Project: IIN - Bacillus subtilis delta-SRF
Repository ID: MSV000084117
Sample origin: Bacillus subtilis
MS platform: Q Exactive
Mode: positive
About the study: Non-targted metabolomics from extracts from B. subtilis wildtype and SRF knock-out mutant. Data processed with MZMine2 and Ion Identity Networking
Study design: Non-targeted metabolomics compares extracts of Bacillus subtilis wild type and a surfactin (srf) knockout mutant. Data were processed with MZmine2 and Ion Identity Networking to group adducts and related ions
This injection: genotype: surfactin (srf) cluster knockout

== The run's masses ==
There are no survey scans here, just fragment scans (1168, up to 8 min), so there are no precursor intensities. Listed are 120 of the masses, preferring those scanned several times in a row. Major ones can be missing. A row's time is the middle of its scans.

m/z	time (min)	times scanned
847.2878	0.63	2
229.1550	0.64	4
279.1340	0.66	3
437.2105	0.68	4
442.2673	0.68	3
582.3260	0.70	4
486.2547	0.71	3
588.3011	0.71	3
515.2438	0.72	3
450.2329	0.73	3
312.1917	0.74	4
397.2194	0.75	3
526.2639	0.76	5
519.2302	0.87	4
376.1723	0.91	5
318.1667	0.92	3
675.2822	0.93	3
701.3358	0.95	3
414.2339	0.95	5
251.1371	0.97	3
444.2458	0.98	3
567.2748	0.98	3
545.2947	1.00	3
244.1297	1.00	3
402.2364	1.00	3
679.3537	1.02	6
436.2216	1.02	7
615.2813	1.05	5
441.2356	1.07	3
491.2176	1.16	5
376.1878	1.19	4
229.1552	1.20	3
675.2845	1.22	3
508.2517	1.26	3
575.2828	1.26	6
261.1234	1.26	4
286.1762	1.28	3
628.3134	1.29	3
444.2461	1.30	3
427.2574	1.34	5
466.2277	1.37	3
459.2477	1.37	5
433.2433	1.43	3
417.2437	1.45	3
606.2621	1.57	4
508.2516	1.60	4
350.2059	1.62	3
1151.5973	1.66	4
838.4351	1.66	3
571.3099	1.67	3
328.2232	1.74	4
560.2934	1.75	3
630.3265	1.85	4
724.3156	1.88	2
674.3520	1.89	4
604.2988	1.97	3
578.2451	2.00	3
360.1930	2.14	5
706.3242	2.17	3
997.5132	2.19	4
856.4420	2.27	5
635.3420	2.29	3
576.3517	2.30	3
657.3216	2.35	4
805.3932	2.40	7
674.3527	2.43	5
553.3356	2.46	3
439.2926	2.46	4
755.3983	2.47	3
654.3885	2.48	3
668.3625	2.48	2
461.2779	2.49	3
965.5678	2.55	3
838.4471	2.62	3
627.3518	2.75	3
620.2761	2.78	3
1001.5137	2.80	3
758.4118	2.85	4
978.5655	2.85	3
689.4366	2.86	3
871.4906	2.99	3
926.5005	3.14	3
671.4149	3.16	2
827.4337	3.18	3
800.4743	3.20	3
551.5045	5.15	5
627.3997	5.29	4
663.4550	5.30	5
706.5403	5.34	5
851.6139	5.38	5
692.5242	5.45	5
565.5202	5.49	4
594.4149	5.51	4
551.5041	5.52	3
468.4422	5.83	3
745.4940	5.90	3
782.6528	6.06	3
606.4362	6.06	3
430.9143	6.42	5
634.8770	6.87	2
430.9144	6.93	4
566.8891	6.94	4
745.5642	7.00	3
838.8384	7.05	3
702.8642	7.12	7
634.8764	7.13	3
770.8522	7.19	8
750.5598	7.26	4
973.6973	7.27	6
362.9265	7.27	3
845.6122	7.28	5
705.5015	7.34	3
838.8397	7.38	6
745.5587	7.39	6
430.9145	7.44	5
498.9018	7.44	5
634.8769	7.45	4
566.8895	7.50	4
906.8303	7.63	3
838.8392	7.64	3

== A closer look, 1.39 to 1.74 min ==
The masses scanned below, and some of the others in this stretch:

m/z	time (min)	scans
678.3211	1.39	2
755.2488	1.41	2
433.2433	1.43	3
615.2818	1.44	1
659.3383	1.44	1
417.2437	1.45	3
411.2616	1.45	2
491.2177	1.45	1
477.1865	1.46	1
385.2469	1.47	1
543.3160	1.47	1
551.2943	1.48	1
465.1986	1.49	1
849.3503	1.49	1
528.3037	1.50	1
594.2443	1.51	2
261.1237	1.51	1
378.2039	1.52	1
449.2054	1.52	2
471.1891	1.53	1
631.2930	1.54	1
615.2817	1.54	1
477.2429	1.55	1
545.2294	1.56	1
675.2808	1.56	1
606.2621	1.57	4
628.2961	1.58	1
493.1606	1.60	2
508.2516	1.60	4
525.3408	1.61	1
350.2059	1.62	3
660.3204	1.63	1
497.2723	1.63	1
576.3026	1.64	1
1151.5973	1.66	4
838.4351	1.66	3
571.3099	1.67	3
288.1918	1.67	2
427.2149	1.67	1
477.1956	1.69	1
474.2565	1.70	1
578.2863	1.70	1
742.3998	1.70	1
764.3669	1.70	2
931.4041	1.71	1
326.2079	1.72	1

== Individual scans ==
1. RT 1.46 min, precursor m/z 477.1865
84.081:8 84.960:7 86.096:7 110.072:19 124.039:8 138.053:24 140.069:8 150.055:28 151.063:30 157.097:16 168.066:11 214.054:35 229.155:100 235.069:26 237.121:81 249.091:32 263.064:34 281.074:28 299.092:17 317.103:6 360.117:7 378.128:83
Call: Fragments with one fitting formula: 168.066 C8H10NO3+, 157.097 C7H13N2O2+, 124.039 C6H6NO2+, 110.072 C5H8N3+, 86.096 C5H12N+, 84.081 C5H10N+. Possible markers: 110.072 (histidine immonium).

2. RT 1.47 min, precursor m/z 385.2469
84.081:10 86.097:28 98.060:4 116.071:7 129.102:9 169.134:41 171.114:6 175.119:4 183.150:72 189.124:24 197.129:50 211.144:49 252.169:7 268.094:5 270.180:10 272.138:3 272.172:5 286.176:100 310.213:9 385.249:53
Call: Fragments with one fitting formula: 169.134 C9H17N2O+, 129.102 C6H13N2O+, 116.071 C5H10NO2+, 86.097 C5H12N+, 84.081 C5H10N+. Possible markers: 86.097 (leucine or isoleucine immonium).

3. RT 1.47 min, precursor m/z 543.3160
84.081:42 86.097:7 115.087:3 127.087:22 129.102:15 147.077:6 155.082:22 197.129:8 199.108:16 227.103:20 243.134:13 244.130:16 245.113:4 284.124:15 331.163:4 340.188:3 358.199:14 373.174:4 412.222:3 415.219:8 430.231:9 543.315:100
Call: Fragments with one fitting formula: 155.082 C7H11N2O2+, 147.077 C5H11N2O3+, 129.102 C6H13N2O+, 127.087 C6H11N2O+, 115.087 C5H11N2O+, 86.097 C5H12N+, 84.081 C5H10N+. Possible markers: 86.097 (leucine or isoleucine immonium), 84.081 (lysine or pipecolate immonium). Candidate ion formulas, none certain: C24H43N6O8+ 0.16.

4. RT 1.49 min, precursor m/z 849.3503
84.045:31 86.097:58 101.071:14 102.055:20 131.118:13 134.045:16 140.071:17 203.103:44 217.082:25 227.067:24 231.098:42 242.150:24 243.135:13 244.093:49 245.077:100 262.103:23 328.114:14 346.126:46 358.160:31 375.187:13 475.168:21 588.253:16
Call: Ion C33H53N8O18+, likely [M+H]+ of C33H52N8O18; structure open.
Peaks: 84.045 C4H6NO+ | 86.097 C5H12N+ | 101.071 C4H9N2O+ | 102.055 C4H8NO2+ | 131.118 C6H15N2O+ | 134.045 C4H8NO4+ | 140.071 C7H10NO2+ | 203.103 C8H15N2O4+ | 217.082 C8H13N2O5+ | 227.067 C9H11N2O5+ | 231.098 C9H15N2O5+ | 242.150 C11H20N3O3+ | 244.093 C9H14N3O5+ | 245.077 C9H13N2O6+ | 262.103 C9H16N3O6+ | 328.114 C13H18N3O7+

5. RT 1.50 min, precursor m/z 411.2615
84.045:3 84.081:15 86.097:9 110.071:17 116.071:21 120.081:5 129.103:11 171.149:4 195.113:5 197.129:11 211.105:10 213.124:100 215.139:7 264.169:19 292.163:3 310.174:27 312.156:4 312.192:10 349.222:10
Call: [M+H]+ of C20H34N4O5; a weak lead is CC(C)C(N)C(=O)NC(C(=O)N1CCCC1C(=O)N1CCCC1C(=O)O)C(C)C or something close to it.
Peaks: 84.081 C5H10N+ | 86.097 C5H12N+ | 110.071 C5H8N3+ | 116.071 C5H10NO2+ | 120.081 C8H10N+ | 129.103 C6H13N2O+ | 195.113 C10H15N2O2+ | 197.129 C10H17N2O2+ | 213.124 C10H17N2O3+ | 215.139 C10H19N2O3+ | 312.192 C15H26N3O4+

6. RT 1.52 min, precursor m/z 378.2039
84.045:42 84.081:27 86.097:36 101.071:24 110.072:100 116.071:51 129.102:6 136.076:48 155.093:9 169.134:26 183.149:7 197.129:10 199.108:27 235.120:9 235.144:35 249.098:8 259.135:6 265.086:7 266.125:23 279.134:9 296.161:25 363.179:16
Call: [M+H]+ of C19H27N3O5; a weak lead is Tyr-Val-Pro, CC(C)C(NC(=O)C(N)Cc1ccc(O)cc1)C(=O)N1CCCC1C(=O)O or something close to it. Likely class: Carboxylic acids and derivatives.
Peaks: 84.045 C4H6NO+ | 84.081 C5H10N+ | 86.097 C5H12N+ | 101.071 C4H9N2O+ | 110.072 C5H8N3+ | 116.071 C5H10NO2+ | 129.102 C6H13N2O+ | 136.076 C8H10NO+ | 169.134 C9H17N2O+ | 197.129 C10H17N2O2+ | 199.108 C9H15N2O3+ | 235.144 C13H19N2O2+ | 279.134 C14H19N2O4+ | 296.161 C14H22N3O4+ | 363.179 C18H25N3O5+•
Candidates for C19H27N3O5 [M+H]+, with the chance of each: Tyr-Val-Pro, CC(C)C(NC(=O)C(N)Cc1ccc(O)cc1)C(=O)N1CCCC1C(=O)O: 10% | Val-Tyr-Pro, CC(C)C(N)C(=O)NC(Cc1ccc(O)cc1)C(=O)N1CCCC1C(=O)O: 9% | none of these: 81%

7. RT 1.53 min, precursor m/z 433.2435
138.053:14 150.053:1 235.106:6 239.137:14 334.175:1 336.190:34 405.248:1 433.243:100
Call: Elutes with scan 5, and the two masses fit one molecule, C20H34N4O5, as [M+H]+ there and [M+Na]+ here. [M+Na]+ of C20H34N4O5; a weak lead is CC(C)C(N)C(=O)NC(C(=O)N1CCCC1C(=O)N1CCCC1C(=O)O)C(C)C or something close to it. Likely class: Polypeptides.
Peaks: 138.053 C5H9NNaO2+ | 235.106 C10H16N2NaO3+ | 239.137 C10H20N2NaO3+ | 336.190 C15H27N3NaO4+ | 433.243 C20H34N4NaO5+ (precursor)

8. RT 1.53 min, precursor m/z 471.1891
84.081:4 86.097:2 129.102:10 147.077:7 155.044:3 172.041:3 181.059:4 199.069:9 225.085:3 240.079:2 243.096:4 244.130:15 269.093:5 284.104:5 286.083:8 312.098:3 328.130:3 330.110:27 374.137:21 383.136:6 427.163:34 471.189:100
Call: [M+Na]+ of C18H32N4O7S; probably CSCCC(NC(=O)C(NC(=O)C(N)C(C)O)C(C)O)C(=O)N1CCCC1C(=O)O or a near isomer. Likely class: Carboxylic acids and derivatives.
Peaks: 84.081 C5H10N+ | 86.097 C5H12N+ | 129.102 C6H13N2O+ | 147.077 C5H11N2O3+ | 155.044 C4H8N2NaO3+ | 172.041 C5H11NNaO2S+ | 181.059 C6H10N2NaO3+ | 199.069 C6H12N2NaO4+ | 225.085 C8H14N2NaO4+ | 244.130 C10H18N3O4+ | 286.083 C9H17N3NaO4S+ | 328.130 C12H23N3NaO4S+ | 330.110 C11H21N3NaO5S+ | 374.137 C13H25N3NaO6S+ | 383.136 C14H24N4NaO5S+ | 427.163 C16H28N4NaO6S+ | 471.189 C18H32N4NaO7S+ (precursor)

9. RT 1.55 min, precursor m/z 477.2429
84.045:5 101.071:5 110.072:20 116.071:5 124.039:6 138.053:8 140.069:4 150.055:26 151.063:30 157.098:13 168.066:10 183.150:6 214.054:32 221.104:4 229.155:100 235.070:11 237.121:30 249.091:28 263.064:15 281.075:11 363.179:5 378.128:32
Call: Fragments with one fitting formula: 168.066 C8H10NO3+, 157.098 C7H13N2O2+, 124.039 C6H6NO2+, 110.072 C5H8N3+, 101.071 C4H9N2O+, 84.045 C4H6NO+. Possible markers: 110.072 (histidine immonium).

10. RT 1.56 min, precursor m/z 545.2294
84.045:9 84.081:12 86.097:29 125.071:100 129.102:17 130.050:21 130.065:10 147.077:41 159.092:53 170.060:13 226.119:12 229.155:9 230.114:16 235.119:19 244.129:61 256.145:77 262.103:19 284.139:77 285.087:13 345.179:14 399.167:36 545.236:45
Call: Fragments with one fitting formula: 159.092 C10H11N2+, 147.077 C5H11N2O3+, 130.065 C9H8N+, 130.050 C5H8NO3+, 129.102 C6H13N2O+, 125.071 C6H9N2O+, 86.097 C5H12N+, 84.081 C5H10N+, 84.045 C4H6NO+. Possible markers: 159.092 (tryptophan immonium), 86.097 (leucine or isoleucine immonium).

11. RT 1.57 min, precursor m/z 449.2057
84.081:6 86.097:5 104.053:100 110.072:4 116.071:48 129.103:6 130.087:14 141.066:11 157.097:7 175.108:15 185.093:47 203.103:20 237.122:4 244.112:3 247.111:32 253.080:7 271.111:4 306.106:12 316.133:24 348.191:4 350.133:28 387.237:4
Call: Elutes with scan 8, and the two masses fit one molecule, C18H32N4O7S, as [M+Na]+ there and [M+H]+ here. [M+H]+ of C18H32N4O7S; a weak lead is CSCCC(NC(=O)C(NC(=O)C(N)C(C)O)C(C)O)C(=O)N1CCCC1C(=O)O or something close to it. Likely class: Carboxylic acids and derivatives.
Peaks: 84.081 C5H10N+ | 86.097 C5H12N+ | 104.053 C4H10NS+ | 116.071 C5H10NO2+ | 129.103 C6H13N2O+ | 130.087 C6H12NO2+ | 141.066 C6H9N2O2+ | 157.097 C7H13N2O2+ | 175.108 C7H15N2O3+ | 185.093 C8H13N2O3+ | 203.103 C8H15N2O4+ | 247.111 C10H19N2O3S+ | 271.111 C12H19N2O3S+ | 316.133 C13H22N3O4S+

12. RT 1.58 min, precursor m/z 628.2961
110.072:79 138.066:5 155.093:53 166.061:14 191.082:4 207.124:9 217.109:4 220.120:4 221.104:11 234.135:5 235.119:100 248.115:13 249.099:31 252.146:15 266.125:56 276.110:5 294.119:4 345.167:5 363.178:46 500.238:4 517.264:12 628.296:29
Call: Ion C27H38N11O7+, likely [M+H]+ of C27H37N11O7; structure open.
Peaks: 110.072 C5H8N3+ | 138.066 C6H8N3O+ | 155.093 C6H11N4O+ | 166.061 C7H8N3O2+ | 207.124 C10H15N4O+ | 221.104 C10H13N4O2+ | 234.135 C11H16N5O+ | 235.119 C11H15N4O2+ | 248.115 C11H14N5O2+ | 249.099 C11H13N4O3+ | 252.146 C11H18N5O2+ | 266.125 C11H16N5O3+ | 276.110 C12H14N5O3+ | 517.264 C22H33N10O5+ | 628.296 C27H38N11O7+ (precursor)
Candidates for C27H37N11O7 [M+H]+, with the chance of each: NC(=O)CCC1NC(=O)C(Cc2cnc[nH]2)NC(=O)C2CCCN2C(=O)C(CCC(N)=O)NC(=O)C(Cc2cnc[nH]2)NC1=O (in silico): 20% | none of these: 80%

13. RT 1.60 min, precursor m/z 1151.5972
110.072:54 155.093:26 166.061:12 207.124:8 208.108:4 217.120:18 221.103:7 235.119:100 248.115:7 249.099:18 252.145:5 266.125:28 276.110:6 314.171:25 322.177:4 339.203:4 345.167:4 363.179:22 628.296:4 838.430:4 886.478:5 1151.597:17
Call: Fragments with one fitting formula: 155.093 C6H11N4O+, 110.072 C5H8N3+. Possible markers: 110.072 (histidine immonium).

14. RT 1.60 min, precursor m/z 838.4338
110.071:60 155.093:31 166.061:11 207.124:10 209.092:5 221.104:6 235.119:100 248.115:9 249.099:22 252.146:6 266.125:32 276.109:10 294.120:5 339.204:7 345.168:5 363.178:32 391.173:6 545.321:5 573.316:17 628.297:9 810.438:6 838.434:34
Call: Fragments with one fitting formula: 155.093 C6H11N4O+, 110.071 C5H8N3+. Possible markers: 110.071 (histidine immonium).

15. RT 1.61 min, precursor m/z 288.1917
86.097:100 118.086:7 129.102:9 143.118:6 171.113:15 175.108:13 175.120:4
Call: [M+H]+ of C13H25N3O4; a weak lead is Ile-Gly-Val, CCC(C)C(N)C(=O)NCC(=O)NC(C(=O)O)C(C)C or something close to it. Likely class: Polypeptides.
Peaks: 86.097 C5H12N+ | 118.086 C5H12NO2+ | 129.102 C6H13N2O+ | 143.118 C7H15N2O+ | 171.113 C8H15N2O2+ | 175.108 C7H15N2O3+

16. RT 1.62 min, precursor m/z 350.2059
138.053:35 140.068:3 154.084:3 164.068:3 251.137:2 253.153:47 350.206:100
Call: Ion C16H29N3NaO4+, likely [M+Na]+ of C16H29N3O4; structure open.
Peaks: 138.053 C5H9NNaO2+ | 140.068 C5H11NNaO2+ | 154.084 C6H13NNaO2+ | 164.068 C7H11NNaO2+ | 253.153 C11H22N2NaO3+ | 350.206 C16H29N3NaO4+ (precursor)
Candidates for C16H29N3O4 [M+Na]+, with the chance of each: Val-Leu-Pro, CC(C)CC(NC(=O)C(N)C(C)C)C(=O)N1CCCC1C(=O)O: 22% | Val-Ile-Pro, CCC(C)C(NC(=O)C(N)C(C)C)C(=O)N1CCCC1C(=O)O: 14% | none of these: 64%

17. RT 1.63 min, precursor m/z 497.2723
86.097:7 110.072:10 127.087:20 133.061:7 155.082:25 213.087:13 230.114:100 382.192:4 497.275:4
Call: [M+H]+ of C22H36N6O7; a weak lead is CCC(C)C(NC(=O)C1CCCN1C(=O)CN)C(=O)N1CCCC1C(=O)NC(CC(N)=O)C(=O)O or something close to it. Likely class: Polypeptides.
Peaks: 86.097 C5H12N+ | 110.072 C5H8N3+ | 127.087 C6H11N2O+ | 133.061 C4H9N2O3+ | 155.082 C7H11N2O2+ | 213.087 C9H13N2O4+ | 230.114 C9H16N3O4+ | 497.275 C22H37N6O7+ (precursor)

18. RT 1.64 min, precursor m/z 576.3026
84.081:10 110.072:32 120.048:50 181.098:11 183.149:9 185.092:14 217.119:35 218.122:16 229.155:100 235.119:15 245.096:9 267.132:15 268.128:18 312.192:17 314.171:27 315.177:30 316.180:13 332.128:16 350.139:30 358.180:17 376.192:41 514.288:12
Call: Fragments with one fitting formula: 110.072 C5H8N3+, 84.081 C5H10N+. Possible markers: 110.072 (histidine immonium).

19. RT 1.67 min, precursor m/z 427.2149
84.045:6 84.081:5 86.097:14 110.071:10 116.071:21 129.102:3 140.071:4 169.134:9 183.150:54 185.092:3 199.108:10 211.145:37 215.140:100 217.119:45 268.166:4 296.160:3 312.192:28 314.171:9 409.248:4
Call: Fragments with one fitting formula: 169.134 C9H17N2O+, 116.071 C5H10NO2+, 110.071 C5H8N3+, 86.097 C5H12N+, 84.045 C4H6NO+.

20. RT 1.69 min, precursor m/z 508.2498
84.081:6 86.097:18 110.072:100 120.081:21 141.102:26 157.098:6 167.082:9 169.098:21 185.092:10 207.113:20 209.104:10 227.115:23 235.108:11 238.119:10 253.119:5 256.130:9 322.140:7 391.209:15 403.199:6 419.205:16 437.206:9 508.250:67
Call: Ion C22H34N7O7+, likely [M+H]+ of C22H33N7O7; structure open. This scan alone may not settle the call.
Peaks: 84.081 C5H10N+ | 86.097 C5H12N+ | 110.072 C5H8N3+ | 120.081 C8H10N+ | 141.102 C7H13N2O+ | 157.098 C7H13N2O2+ | 167.082 C8H11N2O2+ | 169.098 C8H13N2O2+ | 185.092 C8H13N2O3+ | 207.113 C11H15N2O2+ | 209.104 C9H13N4O2+ | 227.115 C9H15N4O3+ | 235.108 C12H15N2O3+ | 238.119 C11H16N3O3+ | 256.130 C11H18N3O4+ | 322.140 C15H20N3O5+ | 391.209 C18H27N6O4+ | 403.199 C20H27N4O5+ | 419.205 C19H27N6O5+ | 508.250 C22H34N7O7+ (precursor)
Candidates for C22H33N7O7 [M+H]+, with the chance of each: CCC(C)C(NC(=O)CNC(=O)C1CCC(=O)N1)C(=O)NC(Cc1cnc[nH]1)C(=O)NC(C)C(=O)O (in silico): 17% | none of these: 83%

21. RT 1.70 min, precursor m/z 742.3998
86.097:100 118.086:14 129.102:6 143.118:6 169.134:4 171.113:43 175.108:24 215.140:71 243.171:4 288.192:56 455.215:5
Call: Fragments with one fitting formula: 171.113 C8H15N2O2+, 143.118 C7H15N2O+, 129.102 C6H13N2O+, 118.086 C5H12NO2+, 86.097 C5H12N+. Possible markers: 86.097 (leucine or isoleucine immonium).

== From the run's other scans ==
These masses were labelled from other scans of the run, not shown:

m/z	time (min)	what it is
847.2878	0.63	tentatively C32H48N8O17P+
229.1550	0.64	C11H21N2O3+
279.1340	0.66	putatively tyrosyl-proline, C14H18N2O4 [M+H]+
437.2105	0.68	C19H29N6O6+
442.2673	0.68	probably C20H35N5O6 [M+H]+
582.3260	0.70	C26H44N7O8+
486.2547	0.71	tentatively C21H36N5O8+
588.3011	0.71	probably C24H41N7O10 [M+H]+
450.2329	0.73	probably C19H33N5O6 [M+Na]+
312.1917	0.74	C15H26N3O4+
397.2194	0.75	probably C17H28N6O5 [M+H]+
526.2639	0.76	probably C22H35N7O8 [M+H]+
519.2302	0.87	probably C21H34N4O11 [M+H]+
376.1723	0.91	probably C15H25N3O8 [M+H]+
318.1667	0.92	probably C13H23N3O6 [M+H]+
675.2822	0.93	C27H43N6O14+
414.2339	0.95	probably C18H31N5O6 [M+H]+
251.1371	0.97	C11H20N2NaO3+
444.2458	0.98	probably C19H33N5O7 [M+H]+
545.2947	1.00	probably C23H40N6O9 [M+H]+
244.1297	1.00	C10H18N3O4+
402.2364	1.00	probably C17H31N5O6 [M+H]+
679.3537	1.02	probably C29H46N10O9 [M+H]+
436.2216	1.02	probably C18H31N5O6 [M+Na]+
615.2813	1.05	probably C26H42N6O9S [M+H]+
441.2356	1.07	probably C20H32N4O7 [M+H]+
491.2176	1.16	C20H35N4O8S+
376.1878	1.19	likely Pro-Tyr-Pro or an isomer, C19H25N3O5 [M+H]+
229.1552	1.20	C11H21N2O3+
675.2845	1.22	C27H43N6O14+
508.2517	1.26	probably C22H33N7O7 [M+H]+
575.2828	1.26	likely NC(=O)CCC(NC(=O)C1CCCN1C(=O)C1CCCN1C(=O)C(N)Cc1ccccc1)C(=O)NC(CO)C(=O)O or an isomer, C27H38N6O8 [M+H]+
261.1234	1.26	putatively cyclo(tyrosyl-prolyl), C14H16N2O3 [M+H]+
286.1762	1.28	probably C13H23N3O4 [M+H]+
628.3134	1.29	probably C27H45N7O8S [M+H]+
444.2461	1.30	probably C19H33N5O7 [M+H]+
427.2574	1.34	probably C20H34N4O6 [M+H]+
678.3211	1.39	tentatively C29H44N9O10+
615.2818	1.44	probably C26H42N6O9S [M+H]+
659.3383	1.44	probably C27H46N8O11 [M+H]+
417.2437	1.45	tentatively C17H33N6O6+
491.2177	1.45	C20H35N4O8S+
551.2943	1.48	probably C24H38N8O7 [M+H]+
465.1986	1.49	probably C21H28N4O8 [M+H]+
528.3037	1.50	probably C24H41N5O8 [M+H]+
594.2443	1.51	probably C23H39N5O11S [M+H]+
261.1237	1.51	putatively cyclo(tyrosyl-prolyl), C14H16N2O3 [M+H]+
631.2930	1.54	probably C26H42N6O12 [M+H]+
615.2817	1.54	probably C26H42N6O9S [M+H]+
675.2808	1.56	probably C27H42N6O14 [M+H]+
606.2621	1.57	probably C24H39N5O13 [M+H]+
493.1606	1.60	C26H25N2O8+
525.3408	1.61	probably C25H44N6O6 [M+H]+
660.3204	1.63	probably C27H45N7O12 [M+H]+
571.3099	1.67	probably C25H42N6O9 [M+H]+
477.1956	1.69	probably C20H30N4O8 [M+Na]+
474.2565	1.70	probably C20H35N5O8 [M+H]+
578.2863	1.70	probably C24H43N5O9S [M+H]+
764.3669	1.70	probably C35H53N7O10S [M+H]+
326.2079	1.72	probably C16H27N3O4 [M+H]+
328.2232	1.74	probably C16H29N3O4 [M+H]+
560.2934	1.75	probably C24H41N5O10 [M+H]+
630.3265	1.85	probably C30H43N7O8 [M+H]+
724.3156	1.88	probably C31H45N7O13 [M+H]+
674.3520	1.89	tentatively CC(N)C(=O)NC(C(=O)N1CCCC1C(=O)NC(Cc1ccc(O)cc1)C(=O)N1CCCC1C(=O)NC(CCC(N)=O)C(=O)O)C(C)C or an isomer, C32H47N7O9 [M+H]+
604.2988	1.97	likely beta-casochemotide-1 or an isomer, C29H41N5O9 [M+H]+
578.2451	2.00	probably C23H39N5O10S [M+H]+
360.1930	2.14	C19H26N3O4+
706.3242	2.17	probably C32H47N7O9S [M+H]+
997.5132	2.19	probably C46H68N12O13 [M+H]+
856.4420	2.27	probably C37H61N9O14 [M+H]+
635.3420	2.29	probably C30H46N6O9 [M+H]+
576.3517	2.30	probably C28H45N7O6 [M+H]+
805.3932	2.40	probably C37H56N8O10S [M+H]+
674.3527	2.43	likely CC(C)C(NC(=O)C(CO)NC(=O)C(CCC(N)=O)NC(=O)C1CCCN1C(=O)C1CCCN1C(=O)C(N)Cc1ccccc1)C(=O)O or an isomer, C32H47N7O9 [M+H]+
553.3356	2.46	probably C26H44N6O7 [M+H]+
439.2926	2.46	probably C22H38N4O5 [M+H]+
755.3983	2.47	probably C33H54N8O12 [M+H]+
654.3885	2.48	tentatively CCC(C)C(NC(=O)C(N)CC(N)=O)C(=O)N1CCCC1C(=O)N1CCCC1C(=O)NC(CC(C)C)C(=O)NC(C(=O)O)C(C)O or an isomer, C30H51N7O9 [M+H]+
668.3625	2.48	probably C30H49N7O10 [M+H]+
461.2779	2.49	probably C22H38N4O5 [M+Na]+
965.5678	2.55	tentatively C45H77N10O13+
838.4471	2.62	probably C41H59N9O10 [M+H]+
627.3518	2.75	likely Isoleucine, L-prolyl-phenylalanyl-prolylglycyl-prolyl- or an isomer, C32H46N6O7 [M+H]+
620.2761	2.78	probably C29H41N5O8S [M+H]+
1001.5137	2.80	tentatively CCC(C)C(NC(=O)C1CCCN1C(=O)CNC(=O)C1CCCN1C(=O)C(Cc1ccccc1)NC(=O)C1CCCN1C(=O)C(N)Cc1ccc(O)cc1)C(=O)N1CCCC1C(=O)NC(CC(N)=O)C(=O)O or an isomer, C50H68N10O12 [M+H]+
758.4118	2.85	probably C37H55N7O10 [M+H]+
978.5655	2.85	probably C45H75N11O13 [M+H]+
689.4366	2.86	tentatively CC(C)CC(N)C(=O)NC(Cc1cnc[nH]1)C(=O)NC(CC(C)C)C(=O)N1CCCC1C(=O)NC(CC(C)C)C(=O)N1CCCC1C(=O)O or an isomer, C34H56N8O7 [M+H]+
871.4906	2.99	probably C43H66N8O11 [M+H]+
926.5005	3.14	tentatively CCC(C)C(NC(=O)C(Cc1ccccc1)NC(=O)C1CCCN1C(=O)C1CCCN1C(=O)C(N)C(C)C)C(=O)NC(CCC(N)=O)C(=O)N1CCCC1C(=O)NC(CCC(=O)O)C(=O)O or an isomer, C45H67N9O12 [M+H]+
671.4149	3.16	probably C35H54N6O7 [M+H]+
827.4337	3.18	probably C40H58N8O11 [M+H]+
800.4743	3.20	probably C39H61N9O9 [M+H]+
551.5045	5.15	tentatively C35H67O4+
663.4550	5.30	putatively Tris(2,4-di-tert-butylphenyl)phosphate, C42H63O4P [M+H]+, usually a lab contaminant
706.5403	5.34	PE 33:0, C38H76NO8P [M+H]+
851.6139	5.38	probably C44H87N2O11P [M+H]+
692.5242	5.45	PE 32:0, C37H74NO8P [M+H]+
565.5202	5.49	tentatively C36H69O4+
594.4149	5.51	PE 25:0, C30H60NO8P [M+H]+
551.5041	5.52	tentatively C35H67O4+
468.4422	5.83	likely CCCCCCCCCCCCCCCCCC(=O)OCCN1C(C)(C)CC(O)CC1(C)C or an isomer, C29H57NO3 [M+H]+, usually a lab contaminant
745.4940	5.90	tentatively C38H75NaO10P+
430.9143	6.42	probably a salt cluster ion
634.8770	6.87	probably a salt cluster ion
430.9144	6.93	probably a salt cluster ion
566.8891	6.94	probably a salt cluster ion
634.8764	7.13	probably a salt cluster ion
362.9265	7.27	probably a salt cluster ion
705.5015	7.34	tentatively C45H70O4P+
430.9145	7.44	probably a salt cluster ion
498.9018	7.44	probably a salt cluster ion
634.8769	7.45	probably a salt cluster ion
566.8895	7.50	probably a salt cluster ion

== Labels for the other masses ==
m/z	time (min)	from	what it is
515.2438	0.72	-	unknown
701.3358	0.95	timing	probably [M+Na]+ of the molecule that gives 679.3537 (C29H46N10O9)
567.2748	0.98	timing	probably [M+Na]+ of the molecule that gives 545.2947 (C23H40N6O9)
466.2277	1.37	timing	probably [M+Na]+ of the molecule that gives 444.2461 (C19H33N5O7)
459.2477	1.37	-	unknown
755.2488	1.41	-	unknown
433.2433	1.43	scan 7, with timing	probably [M+Na]+ of the molecule that gives 411.2616 (C20H34N4O5)
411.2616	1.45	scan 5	tentatively CC(C)C(N)C(=O)NC(C(=O)N1CCCC1C(=O)N1CCCC1C(=O)O)C(C)C or an isomer, C20H34N4O5 [M+H]+
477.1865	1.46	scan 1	unknown
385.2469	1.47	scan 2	unknown
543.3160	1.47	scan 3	unknown
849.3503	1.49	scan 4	probably C33H52N8O18 [M+H]+
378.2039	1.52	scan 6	tentatively Tyr-Val-Pro or an isomer, C19H27N3O5 [M+H]+
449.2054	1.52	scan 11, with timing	probably [M+H]+ of the molecule that gives 471.1891 (C18H32N4O7S)
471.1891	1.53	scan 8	likely CSCCC(NC(=O)C(NC(=O)C(N)C(C)O)C(C)O)C(=O)N1CCCC1C(=O)O or an isomer, C18H32N4O7S [M+Na]+
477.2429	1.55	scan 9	unknown
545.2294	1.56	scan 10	unknown
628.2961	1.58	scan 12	probably C27H37N11O7 [M+H]+
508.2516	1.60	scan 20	probably C22H33N7O7 [M+H]+
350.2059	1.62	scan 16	probably C16H29N3O4 [M+Na]+
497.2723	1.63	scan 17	tentatively CCC(C)C(NC(=O)C1CCCN1C(=O)CN)C(=O)N1CCCC1C(=O)NC(CC(N)=O)C(=O)O or an isomer, C22H36N6O7 [M+H]+
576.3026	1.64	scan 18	unknown
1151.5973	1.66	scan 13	unknown
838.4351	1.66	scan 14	unknown
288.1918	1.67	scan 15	tentatively Ile-Gly-Val or an isomer, C13H25N3O4 [M+H]+
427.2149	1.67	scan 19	unknown
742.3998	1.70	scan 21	unknown
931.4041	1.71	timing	probably [2M+Na]+ of the molecule that gives 477.1956 (C20H30N4O8)
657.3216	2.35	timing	probably [M+Na]+ of the molecule that gives 635.3420 (C30H46N6O9)
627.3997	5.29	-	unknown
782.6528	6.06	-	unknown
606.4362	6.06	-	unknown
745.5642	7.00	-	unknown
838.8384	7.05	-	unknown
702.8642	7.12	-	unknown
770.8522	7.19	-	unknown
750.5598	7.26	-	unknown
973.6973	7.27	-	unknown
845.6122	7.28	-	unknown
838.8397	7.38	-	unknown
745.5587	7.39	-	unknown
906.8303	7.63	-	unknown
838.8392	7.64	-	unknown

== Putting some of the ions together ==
- At 1.00 min, 2 masses probably come from one molecule, C23H40N6O9: 545.2947 [M+H]+ and 567.2748 [M+Na]+.
- At 1.02 min, 2 masses probably come from one molecule, C29H46N10O9: 679.3537 [M+H]+ and 701.3358 [M+Na]+.
- At 1.30 min, 2 masses probably come from one molecule, C19H33N5O7: 444.2461 [M+H]+ and 466.2277 [M+Na]+.
- At 1.45 min, 2 masses probably come from one molecule, tentatively CC(C)C(N)C(=O)NC(C(=O)N1CCCC1C(=O)N1CCCC1C(=O)O)C(C)C or an isomer (C20H34N4O5): 411.2616 [M+H]+ and 433.2433 [M+Na]+.
- At 1.53 min, 2 masses probably come from one molecule, likely CSCCC(NC(=O)C(NC(=O)C(N)C(C)O)C(C)O)C(=O)N1CCCC1C(=O)O or an isomer (C18H32N4O7S): 471.1891 [M+Na]+ and 449.2054 [M+H]+.
- At 1.69 min, 2 masses probably come from one molecule, C20H30N4O8: 477.1956 [M+Na]+ and 931.4041 [2M+Na]+.
- At 2.29 min, 2 masses probably come from one molecule, C30H46N6O9: 635.3420 [M+H]+ and 657.3216 [M+Na]+.